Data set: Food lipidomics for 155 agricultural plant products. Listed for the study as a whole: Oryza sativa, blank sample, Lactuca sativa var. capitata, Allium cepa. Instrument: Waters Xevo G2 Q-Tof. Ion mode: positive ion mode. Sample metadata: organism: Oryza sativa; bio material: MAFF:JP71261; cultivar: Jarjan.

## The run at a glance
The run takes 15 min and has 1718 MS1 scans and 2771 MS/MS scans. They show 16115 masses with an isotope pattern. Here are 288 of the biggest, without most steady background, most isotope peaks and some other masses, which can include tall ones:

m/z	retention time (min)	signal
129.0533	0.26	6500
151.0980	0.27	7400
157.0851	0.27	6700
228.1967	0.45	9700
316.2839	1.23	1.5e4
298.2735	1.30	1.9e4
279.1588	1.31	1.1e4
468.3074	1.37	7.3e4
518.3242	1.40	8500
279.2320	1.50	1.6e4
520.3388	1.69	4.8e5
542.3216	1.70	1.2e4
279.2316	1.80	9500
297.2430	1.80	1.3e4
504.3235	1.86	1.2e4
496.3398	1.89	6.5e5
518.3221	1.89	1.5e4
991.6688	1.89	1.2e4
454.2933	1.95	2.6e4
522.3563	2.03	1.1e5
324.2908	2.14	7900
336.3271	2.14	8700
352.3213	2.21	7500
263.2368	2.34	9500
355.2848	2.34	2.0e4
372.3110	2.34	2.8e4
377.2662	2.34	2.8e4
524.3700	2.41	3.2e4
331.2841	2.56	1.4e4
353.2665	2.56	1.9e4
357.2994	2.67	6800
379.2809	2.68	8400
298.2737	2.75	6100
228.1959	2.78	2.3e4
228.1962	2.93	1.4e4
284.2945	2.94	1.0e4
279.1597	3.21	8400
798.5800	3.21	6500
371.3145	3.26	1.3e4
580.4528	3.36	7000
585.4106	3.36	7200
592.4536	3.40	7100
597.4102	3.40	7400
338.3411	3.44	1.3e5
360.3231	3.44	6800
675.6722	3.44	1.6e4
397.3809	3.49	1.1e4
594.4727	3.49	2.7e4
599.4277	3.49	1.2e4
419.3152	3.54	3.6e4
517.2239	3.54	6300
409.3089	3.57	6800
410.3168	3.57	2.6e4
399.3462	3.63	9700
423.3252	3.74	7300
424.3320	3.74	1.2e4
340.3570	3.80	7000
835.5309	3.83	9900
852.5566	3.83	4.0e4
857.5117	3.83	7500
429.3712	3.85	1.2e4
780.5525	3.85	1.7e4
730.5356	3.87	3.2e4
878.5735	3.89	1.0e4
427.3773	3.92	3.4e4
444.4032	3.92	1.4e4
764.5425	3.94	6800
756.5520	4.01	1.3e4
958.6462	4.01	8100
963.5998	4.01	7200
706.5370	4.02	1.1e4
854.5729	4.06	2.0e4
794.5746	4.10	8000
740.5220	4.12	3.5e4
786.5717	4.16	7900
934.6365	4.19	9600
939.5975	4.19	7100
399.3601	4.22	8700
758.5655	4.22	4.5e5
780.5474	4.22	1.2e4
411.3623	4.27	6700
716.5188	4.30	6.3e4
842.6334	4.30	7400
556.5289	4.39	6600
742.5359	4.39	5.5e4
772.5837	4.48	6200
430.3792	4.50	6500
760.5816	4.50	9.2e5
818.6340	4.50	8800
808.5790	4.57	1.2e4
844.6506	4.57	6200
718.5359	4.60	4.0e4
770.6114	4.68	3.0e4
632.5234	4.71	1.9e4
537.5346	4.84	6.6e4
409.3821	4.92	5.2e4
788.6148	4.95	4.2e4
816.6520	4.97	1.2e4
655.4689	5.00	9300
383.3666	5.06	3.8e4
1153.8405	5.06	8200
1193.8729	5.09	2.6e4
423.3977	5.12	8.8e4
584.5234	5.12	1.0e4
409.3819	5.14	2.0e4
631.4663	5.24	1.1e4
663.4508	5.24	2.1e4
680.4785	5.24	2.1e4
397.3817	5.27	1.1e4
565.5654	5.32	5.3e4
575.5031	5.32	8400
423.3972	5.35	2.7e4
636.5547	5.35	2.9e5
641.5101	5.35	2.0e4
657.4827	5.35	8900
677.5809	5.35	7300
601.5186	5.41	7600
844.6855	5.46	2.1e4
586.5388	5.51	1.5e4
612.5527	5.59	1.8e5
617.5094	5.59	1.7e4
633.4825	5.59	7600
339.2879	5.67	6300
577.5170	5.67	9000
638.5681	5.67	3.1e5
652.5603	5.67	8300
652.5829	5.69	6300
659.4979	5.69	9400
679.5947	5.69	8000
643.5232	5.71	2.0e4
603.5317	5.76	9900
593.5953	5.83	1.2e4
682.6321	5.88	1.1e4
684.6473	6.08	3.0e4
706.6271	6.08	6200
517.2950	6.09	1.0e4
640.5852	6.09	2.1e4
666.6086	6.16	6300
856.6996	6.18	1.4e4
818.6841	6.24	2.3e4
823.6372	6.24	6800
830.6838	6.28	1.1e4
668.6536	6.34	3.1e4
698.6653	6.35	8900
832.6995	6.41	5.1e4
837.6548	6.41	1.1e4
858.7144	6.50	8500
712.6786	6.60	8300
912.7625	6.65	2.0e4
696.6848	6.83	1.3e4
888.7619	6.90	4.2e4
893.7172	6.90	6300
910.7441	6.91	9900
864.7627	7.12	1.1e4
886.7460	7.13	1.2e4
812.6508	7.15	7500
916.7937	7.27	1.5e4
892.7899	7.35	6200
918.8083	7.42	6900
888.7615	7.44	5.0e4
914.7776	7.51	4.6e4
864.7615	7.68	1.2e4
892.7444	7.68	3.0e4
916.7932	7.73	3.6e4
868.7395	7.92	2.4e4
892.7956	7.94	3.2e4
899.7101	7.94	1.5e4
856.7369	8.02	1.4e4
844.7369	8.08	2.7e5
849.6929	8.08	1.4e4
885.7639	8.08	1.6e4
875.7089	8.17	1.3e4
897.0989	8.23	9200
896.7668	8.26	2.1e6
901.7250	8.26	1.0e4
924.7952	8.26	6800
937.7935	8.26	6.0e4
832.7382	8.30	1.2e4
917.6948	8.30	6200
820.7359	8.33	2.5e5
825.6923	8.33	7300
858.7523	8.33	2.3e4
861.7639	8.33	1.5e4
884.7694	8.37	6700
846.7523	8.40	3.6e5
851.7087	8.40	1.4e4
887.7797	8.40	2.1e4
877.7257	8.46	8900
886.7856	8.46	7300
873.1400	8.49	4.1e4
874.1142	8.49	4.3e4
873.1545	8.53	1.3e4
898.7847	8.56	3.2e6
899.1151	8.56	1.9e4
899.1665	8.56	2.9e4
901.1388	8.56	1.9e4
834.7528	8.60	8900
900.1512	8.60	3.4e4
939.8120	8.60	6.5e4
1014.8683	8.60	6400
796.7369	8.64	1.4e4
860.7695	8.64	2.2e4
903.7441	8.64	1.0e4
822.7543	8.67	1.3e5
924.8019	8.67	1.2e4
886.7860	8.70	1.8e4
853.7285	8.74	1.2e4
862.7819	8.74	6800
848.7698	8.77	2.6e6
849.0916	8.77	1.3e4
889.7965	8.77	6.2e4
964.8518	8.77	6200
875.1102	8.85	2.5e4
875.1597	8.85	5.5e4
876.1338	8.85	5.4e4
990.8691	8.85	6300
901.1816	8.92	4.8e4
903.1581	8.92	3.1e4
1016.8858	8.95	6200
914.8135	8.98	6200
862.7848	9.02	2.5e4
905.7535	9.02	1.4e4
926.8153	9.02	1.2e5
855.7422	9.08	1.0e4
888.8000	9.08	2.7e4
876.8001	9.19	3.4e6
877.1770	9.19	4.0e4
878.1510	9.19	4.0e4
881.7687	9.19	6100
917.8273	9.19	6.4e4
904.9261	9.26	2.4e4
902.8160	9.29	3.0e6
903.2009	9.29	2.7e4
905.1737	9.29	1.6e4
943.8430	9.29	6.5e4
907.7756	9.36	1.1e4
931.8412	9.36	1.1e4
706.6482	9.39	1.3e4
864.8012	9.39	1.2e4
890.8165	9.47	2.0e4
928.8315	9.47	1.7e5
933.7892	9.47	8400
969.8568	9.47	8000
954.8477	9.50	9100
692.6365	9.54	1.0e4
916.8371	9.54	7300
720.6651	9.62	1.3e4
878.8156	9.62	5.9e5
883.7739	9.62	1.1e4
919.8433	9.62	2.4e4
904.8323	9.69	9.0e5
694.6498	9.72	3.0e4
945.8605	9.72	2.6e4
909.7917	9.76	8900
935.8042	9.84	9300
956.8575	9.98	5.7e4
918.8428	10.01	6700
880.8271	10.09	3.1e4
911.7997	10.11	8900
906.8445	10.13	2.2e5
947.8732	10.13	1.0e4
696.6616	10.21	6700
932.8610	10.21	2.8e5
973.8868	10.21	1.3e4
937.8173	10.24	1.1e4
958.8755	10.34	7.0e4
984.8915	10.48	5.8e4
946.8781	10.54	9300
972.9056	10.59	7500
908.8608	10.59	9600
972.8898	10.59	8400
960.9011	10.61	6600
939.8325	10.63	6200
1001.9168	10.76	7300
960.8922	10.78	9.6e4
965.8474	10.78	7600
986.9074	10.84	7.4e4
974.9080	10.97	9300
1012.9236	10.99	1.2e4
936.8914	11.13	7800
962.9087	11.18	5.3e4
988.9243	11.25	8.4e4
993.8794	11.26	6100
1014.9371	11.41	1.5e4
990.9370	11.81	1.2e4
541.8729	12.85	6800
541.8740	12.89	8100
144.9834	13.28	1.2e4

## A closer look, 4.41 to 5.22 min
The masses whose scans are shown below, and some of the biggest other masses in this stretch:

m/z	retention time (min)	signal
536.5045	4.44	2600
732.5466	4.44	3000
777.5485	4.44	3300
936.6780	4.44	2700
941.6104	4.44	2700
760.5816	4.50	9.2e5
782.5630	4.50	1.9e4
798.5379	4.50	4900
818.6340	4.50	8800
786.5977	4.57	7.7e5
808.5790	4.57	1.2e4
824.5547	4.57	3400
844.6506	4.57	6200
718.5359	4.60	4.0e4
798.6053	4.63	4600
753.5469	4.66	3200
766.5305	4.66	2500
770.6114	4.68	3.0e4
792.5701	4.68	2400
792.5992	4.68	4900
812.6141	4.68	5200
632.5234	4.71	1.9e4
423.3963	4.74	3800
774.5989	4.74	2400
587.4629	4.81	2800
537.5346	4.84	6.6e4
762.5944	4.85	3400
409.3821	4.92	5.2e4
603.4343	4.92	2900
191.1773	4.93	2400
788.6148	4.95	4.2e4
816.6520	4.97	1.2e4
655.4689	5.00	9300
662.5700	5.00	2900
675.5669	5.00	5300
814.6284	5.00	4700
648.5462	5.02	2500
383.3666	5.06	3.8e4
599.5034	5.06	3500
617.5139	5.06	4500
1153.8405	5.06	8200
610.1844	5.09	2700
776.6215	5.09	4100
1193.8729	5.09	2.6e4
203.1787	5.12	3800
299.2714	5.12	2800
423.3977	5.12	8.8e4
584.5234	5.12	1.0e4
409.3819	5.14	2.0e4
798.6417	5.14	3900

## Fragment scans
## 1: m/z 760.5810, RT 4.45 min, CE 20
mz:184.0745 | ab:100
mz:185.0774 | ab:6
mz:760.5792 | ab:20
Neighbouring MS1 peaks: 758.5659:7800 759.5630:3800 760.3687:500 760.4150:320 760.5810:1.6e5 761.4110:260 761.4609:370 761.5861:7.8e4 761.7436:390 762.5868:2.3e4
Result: Likely formula C42H82NO8P ([M+H]+, ion C42H83NO8P+). Estimated probability 0.96. Likely class: Glycerophospholipids.

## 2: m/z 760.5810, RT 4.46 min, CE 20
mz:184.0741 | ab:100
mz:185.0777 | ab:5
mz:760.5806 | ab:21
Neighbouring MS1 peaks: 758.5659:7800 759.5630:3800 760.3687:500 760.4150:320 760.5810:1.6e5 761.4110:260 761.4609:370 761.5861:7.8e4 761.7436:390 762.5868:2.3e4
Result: Likely formula C42H82NO8P ([M+H]+, ion C42H83NO8P+). Estimated probability 0.96. Likely class: Glycerophospholipids.
Fragment ions:
  760.5806: precursor
  184.0741: C5H15NO4P+

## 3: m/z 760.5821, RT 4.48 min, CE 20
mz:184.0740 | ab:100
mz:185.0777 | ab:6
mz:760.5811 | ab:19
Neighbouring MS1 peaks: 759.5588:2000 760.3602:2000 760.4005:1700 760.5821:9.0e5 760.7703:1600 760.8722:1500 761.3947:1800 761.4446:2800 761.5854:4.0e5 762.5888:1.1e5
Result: Likely formula C42H82NO8P ([M+H]+, ion C42H83NO8P+). Estimated probability 0.96. Likely class: Glycerophospholipids.
Fragment ions:
  760.5811: precursor
  184.0740: C5H15NO4P+

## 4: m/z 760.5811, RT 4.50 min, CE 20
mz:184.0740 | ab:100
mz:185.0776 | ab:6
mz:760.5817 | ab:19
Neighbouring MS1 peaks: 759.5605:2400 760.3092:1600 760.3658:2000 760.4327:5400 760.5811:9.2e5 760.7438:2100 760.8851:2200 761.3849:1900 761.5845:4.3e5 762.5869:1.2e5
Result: Likely formula C42H82NO8P ([M+H]+, ion C42H83NO8P+). Estimated probability 0.96. Likely class: Glycerophospholipids.
Fragment ions:
  760.5817: precursor
  184.0740: C5H15NO4P+

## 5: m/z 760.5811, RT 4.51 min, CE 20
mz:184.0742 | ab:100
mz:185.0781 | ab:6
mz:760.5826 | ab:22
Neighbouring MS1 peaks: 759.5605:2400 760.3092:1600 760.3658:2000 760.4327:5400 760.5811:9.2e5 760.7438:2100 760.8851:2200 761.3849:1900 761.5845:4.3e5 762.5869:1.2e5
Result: Likely formula C42H82NO8P ([M+H]+, ion C42H83NO8P+). Estimated probability 0.96. Likely class: Glycerophospholipids.
Fragment ions:
  760.5826: precursor
  184.0742: C5H15NO4P+

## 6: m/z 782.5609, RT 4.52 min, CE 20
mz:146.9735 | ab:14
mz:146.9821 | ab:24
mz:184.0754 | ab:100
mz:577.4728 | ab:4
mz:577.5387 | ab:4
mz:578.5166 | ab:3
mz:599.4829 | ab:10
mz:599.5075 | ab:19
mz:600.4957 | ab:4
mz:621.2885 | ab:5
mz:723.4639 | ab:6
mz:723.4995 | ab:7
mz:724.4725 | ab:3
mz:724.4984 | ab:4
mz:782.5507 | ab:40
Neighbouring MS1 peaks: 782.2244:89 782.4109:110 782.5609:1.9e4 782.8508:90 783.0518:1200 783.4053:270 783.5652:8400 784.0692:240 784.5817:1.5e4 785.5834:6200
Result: Comes out with scan 1, and the two masses fit one molecule, C42H82NO8P, as [M+H]+ there and [M+Na]+ here. So this ion is probably C42H82NNaO8P+.
Fragment ions:
  599.5075: C39H67O4+
  184.0754: C12H10NO+
  146.9821: C2H5NaO4P+

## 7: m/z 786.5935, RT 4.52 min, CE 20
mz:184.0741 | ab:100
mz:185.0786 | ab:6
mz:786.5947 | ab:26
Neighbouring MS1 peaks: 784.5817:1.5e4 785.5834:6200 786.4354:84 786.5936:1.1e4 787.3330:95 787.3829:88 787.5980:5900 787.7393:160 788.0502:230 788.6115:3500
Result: Ion formula C44H85NO8P+; adduct and structure open. Estimated probability 1.00. Likely class: Glycerophospholipids.
Fragment ions:
  786.5947: precursor
  184.0741: C5H15NO4P+

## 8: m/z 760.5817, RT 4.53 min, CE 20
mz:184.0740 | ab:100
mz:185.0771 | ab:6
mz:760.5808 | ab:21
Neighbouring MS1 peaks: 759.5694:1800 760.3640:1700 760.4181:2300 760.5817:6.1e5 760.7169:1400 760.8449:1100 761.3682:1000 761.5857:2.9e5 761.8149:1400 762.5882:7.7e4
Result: Likely formula C42H82NO8P ([M+H]+, ion C42H83NO8P+). Estimated probability 0.96. Likely class: Glycerophospholipids.
Fragment ions:
  760.5808: precursor
  184.0740: C5H15NO4P+

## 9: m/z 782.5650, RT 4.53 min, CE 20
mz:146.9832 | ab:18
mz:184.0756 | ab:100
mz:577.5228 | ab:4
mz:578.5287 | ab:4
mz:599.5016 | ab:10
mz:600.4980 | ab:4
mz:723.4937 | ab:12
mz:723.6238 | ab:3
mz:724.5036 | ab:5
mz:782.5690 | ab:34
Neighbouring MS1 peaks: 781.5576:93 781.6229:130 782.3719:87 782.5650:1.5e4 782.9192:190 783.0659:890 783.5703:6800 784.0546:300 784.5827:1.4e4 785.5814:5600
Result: Appears at about the same time as scan 1, and the two masses fit one molecule, C42H82NO8P, as [M+H]+ there and [M+Na]+ here. So this ion is probably C42H82NNaO8P+.
Fragment ions:
  782.5690: precursor
  723.4937: C39H73NaO8P+
  184.0756: C12H10NO+
  146.9832: C4H4O4P+

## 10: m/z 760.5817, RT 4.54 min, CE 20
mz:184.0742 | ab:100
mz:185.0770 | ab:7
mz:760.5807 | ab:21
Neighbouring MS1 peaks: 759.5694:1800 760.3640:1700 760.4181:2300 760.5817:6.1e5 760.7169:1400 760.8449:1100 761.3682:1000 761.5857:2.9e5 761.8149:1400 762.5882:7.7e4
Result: Likely formula C42H82NO8P ([M+H]+, ion C42H83NO8P+). Estimated probability 0.96. Likely class: Glycerophospholipids.
Fragment ions:
  760.5807: precursor
  184.0742: C5H15NO4P+

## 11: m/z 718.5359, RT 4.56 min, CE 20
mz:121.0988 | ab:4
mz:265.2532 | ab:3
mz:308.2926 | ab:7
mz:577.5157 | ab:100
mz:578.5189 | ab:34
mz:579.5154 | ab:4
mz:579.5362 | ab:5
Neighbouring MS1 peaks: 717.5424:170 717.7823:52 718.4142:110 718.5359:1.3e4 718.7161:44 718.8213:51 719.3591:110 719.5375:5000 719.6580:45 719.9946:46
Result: [M+H]+ of PE 34:1, C39H76NO8P (rule-based lipid annotation).
Fragment ions:
  579.5362: C37H71O4+
  577.5157: C37H69O4+
  308.2926: C20H38NO+

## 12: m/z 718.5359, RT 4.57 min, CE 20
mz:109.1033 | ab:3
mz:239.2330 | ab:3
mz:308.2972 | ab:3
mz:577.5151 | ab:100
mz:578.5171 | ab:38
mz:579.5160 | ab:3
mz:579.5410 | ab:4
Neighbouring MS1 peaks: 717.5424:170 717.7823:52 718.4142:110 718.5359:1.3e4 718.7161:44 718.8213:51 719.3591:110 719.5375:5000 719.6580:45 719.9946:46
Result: Level 3: PE 34:1 | C39H76NO8P | [M+H]+.
Fragment ions:
  577.5151: C37H69O4+

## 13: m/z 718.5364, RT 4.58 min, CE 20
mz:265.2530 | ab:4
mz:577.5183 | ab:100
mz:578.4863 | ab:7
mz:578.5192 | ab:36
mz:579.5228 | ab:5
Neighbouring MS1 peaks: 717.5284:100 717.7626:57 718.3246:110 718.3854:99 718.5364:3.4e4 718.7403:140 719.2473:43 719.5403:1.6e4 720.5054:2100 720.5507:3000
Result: Level 3: PE 34:1 | C39H76NO8P | [M+H]+.
Fragment ions:
  577.5183: C37H69O4+

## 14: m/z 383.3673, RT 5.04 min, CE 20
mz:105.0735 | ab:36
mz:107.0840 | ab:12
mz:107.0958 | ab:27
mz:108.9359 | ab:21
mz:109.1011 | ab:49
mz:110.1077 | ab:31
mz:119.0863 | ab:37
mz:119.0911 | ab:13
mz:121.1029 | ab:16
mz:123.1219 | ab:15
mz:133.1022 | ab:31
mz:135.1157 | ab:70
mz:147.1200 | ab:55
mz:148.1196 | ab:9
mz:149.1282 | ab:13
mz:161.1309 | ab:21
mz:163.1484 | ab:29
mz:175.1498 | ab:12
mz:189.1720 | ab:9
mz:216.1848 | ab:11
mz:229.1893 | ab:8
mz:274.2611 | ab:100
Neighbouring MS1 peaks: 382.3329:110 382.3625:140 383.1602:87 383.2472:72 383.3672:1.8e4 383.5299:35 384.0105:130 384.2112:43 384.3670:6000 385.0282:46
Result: By mass alone: 163.1484 C12H19+, 149.1282 C6H17N2O2+, 133.1022 C10H13+, 119.0863 C9H11+, 109.1011 C8H13+.

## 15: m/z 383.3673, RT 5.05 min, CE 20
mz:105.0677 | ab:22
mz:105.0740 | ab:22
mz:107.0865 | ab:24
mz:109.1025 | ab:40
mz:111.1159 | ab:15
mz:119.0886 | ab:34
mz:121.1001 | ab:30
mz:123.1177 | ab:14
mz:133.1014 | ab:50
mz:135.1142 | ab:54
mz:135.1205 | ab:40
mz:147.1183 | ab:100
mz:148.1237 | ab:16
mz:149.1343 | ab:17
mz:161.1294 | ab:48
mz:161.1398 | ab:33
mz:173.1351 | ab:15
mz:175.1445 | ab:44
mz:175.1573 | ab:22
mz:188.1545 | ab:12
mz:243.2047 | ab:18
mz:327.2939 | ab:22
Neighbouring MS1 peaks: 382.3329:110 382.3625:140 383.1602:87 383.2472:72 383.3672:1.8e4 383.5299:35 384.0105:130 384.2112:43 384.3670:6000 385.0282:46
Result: Ion formula probably C28H47+. Some main peaks are unassigned, so the spectrum may be mixed.

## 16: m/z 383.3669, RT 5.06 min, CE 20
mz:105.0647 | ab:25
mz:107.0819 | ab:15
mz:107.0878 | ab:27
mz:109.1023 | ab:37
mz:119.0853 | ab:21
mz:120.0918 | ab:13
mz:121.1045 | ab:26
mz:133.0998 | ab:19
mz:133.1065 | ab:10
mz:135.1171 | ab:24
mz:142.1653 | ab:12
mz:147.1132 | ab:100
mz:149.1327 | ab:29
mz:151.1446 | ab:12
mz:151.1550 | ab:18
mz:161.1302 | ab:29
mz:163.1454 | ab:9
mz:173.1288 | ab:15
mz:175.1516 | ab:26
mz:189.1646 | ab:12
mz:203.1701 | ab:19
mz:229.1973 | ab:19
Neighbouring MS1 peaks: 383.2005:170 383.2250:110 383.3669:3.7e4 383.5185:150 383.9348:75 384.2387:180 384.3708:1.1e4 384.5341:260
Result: Ion formula probably C28H47+. Some main peaks are unassigned, so the spectrum may be mixed.

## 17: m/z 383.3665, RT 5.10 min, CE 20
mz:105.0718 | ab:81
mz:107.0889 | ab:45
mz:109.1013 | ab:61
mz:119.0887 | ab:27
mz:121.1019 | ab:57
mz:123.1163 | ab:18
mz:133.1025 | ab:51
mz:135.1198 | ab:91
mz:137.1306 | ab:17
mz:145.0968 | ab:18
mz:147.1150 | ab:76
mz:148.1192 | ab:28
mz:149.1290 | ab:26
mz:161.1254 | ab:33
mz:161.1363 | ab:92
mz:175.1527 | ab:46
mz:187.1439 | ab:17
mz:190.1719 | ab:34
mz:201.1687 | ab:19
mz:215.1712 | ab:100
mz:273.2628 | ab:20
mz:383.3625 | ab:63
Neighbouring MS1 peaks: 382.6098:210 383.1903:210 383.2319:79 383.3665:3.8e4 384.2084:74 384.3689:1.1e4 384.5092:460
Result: By mass alone: 145.0968 C6H13N2O2+, 121.1019 C9H13+, 109.1013 C8H13+.

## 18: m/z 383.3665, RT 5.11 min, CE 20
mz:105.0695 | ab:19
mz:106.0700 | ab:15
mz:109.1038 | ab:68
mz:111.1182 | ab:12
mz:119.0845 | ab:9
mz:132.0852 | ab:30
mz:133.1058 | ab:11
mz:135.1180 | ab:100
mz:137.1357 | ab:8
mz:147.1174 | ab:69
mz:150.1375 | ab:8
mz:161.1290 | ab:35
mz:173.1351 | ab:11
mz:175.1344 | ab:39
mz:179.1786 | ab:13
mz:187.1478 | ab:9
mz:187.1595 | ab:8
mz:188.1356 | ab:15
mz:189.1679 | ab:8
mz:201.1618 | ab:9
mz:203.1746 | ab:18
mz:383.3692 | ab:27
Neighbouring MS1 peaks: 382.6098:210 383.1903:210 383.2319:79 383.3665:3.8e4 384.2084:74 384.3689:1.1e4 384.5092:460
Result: Ion formula probably C28H47+.

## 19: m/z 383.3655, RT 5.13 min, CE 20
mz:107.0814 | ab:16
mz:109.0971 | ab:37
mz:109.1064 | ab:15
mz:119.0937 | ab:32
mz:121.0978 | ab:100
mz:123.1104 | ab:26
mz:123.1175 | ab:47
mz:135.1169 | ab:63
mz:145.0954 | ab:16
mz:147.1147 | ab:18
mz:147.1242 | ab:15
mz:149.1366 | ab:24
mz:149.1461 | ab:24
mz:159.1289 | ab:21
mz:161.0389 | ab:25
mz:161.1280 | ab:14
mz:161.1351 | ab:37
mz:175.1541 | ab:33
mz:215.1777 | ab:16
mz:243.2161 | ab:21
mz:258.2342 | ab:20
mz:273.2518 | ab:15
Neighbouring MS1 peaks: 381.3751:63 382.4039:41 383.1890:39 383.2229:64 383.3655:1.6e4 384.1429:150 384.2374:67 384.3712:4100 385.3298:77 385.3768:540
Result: Ion formula probably C28H47+. This scan alone may not settle the call. Some main peaks are unassigned, so the spectrum may be mixed.

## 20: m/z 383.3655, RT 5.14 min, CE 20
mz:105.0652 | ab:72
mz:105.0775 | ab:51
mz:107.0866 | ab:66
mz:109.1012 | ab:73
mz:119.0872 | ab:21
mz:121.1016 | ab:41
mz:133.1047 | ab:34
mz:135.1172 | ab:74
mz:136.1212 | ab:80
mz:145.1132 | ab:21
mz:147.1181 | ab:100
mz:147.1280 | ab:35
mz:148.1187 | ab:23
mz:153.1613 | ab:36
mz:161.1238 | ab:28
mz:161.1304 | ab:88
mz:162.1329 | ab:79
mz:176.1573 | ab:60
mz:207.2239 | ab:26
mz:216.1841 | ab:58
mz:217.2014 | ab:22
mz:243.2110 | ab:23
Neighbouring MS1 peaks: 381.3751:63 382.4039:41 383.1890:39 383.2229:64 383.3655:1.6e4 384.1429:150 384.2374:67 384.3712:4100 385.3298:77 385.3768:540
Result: Ion formula probably C28H47+. Some main peaks are unassigned, so the spectrum may be mixed.

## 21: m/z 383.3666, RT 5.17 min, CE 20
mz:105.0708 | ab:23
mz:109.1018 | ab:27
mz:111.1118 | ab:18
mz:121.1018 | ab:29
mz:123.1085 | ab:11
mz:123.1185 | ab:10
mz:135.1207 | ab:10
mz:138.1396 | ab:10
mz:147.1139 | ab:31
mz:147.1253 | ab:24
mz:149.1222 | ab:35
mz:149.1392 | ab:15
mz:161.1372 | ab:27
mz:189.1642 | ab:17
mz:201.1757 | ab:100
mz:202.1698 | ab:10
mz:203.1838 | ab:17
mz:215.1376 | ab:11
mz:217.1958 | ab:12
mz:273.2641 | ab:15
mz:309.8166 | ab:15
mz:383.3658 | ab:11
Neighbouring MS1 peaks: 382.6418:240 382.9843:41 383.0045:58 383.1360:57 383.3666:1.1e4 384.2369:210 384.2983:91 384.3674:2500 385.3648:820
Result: Ion formula probably C28H47+. Some main peaks are unassigned, so the spectrum may be mixed.

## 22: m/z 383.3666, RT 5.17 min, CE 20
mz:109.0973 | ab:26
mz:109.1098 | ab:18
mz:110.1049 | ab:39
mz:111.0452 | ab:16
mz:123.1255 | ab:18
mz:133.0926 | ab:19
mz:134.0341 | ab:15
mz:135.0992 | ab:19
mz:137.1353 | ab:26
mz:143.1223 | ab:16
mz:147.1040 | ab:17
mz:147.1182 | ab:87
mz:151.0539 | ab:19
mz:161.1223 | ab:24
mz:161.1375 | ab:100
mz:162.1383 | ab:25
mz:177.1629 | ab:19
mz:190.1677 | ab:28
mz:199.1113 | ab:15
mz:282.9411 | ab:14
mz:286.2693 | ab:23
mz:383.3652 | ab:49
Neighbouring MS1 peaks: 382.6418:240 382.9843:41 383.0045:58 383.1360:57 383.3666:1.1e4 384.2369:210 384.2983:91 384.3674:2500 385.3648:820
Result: Ion formula probably C28H47+. This scan alone may not settle the call. Some main peaks are unassigned, so the spectrum may be mixed.

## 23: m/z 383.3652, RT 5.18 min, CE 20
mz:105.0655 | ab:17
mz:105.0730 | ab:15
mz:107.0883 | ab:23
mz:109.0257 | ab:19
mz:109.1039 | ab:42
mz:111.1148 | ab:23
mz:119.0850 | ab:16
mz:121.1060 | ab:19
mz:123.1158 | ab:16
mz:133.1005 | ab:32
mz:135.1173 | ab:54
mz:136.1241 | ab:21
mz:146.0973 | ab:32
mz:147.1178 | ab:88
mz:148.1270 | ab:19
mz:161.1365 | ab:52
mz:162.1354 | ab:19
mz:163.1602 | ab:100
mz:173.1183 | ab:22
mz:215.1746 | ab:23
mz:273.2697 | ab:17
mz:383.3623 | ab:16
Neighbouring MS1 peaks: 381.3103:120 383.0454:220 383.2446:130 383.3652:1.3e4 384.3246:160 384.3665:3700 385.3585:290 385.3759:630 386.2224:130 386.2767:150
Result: Ion formula probably C28H47+. Some main peaks are unassigned, so the spectrum may be mixed.

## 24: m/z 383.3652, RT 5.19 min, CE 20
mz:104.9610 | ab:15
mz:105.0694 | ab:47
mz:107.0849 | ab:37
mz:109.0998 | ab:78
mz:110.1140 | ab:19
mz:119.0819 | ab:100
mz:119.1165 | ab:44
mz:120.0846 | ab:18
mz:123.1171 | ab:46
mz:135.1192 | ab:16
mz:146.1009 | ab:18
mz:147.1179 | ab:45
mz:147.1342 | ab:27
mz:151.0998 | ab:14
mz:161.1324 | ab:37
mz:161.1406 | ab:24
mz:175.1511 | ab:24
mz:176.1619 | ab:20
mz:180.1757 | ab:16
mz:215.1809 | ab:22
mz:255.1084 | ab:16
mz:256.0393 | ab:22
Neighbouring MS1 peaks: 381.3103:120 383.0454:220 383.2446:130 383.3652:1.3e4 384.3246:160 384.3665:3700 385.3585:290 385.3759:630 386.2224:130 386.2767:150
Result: Ion formula probably C28H47+. This scan alone may not settle the call. Some main peaks are unassigned, so the spectrum may be mixed.

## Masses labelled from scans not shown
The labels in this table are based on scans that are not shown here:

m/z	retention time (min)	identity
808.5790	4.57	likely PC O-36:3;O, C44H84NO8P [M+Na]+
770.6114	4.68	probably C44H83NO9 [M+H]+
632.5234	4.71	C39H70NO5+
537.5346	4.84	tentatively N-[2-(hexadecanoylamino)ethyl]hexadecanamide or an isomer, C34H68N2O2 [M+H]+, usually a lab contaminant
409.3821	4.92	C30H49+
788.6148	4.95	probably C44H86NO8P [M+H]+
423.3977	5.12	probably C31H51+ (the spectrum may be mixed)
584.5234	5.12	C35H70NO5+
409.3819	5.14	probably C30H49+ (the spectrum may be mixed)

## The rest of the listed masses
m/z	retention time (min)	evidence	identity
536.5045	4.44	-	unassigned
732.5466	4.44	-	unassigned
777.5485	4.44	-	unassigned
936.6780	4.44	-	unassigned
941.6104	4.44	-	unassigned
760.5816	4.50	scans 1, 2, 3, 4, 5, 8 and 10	probably C42H82NO8P [M+H]+
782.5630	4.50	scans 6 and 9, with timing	probably [M+Na]+ of the molecule that gives 760.5816 (C42H82NO8P)
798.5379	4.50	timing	probably [M+K]+ of the molecule that gives 760.5816 (C42H82NO8P)
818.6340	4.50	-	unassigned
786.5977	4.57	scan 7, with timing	probably [M+H]+ of the molecule that gives 808.5790 (likely PC O-36:3;O)
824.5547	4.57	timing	probably [M+K]+ of the molecule that gives 808.5790 (likely PC O-36:3;O)
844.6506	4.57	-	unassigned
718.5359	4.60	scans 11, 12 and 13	PE 34:1, C39H76NO8P [M+H]+
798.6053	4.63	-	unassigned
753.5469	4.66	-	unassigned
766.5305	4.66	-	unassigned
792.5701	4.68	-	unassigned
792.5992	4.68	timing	probably [M+Na]+ of the molecule that gives 770.6114 (C44H83NO9)
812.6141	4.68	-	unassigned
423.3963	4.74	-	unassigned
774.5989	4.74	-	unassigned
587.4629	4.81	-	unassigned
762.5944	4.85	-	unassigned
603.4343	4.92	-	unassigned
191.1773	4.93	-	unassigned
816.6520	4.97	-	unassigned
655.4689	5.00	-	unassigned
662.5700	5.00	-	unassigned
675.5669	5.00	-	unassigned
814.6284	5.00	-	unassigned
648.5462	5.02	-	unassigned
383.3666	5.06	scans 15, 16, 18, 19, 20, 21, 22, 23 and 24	tentatively C28H47+ (the spectrum may be mixed)
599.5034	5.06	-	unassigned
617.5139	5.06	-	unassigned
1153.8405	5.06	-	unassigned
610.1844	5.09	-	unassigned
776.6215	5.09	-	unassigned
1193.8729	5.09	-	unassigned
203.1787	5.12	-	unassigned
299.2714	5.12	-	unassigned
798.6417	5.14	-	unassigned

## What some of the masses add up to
- At 4.50 min, 3 masses probably come from one molecule, C42H82NO8P: 760.5816 [M+H]+, 782.5630 [M+Na]+ and 798.5379 [M+K]+.
- At 4.57 min, 3 masses probably come from one molecule, likely PC O-36:3;O (C44H84NO8P): 808.5790 [M+Na]+, 786.5977 [M+H]+ and 824.5547 [M+K]+.
- At 4.68 min, 2 masses probably come from one molecule, C44H83NO9: 770.6114 [M+H]+ and 792.5992 [M+Na]+.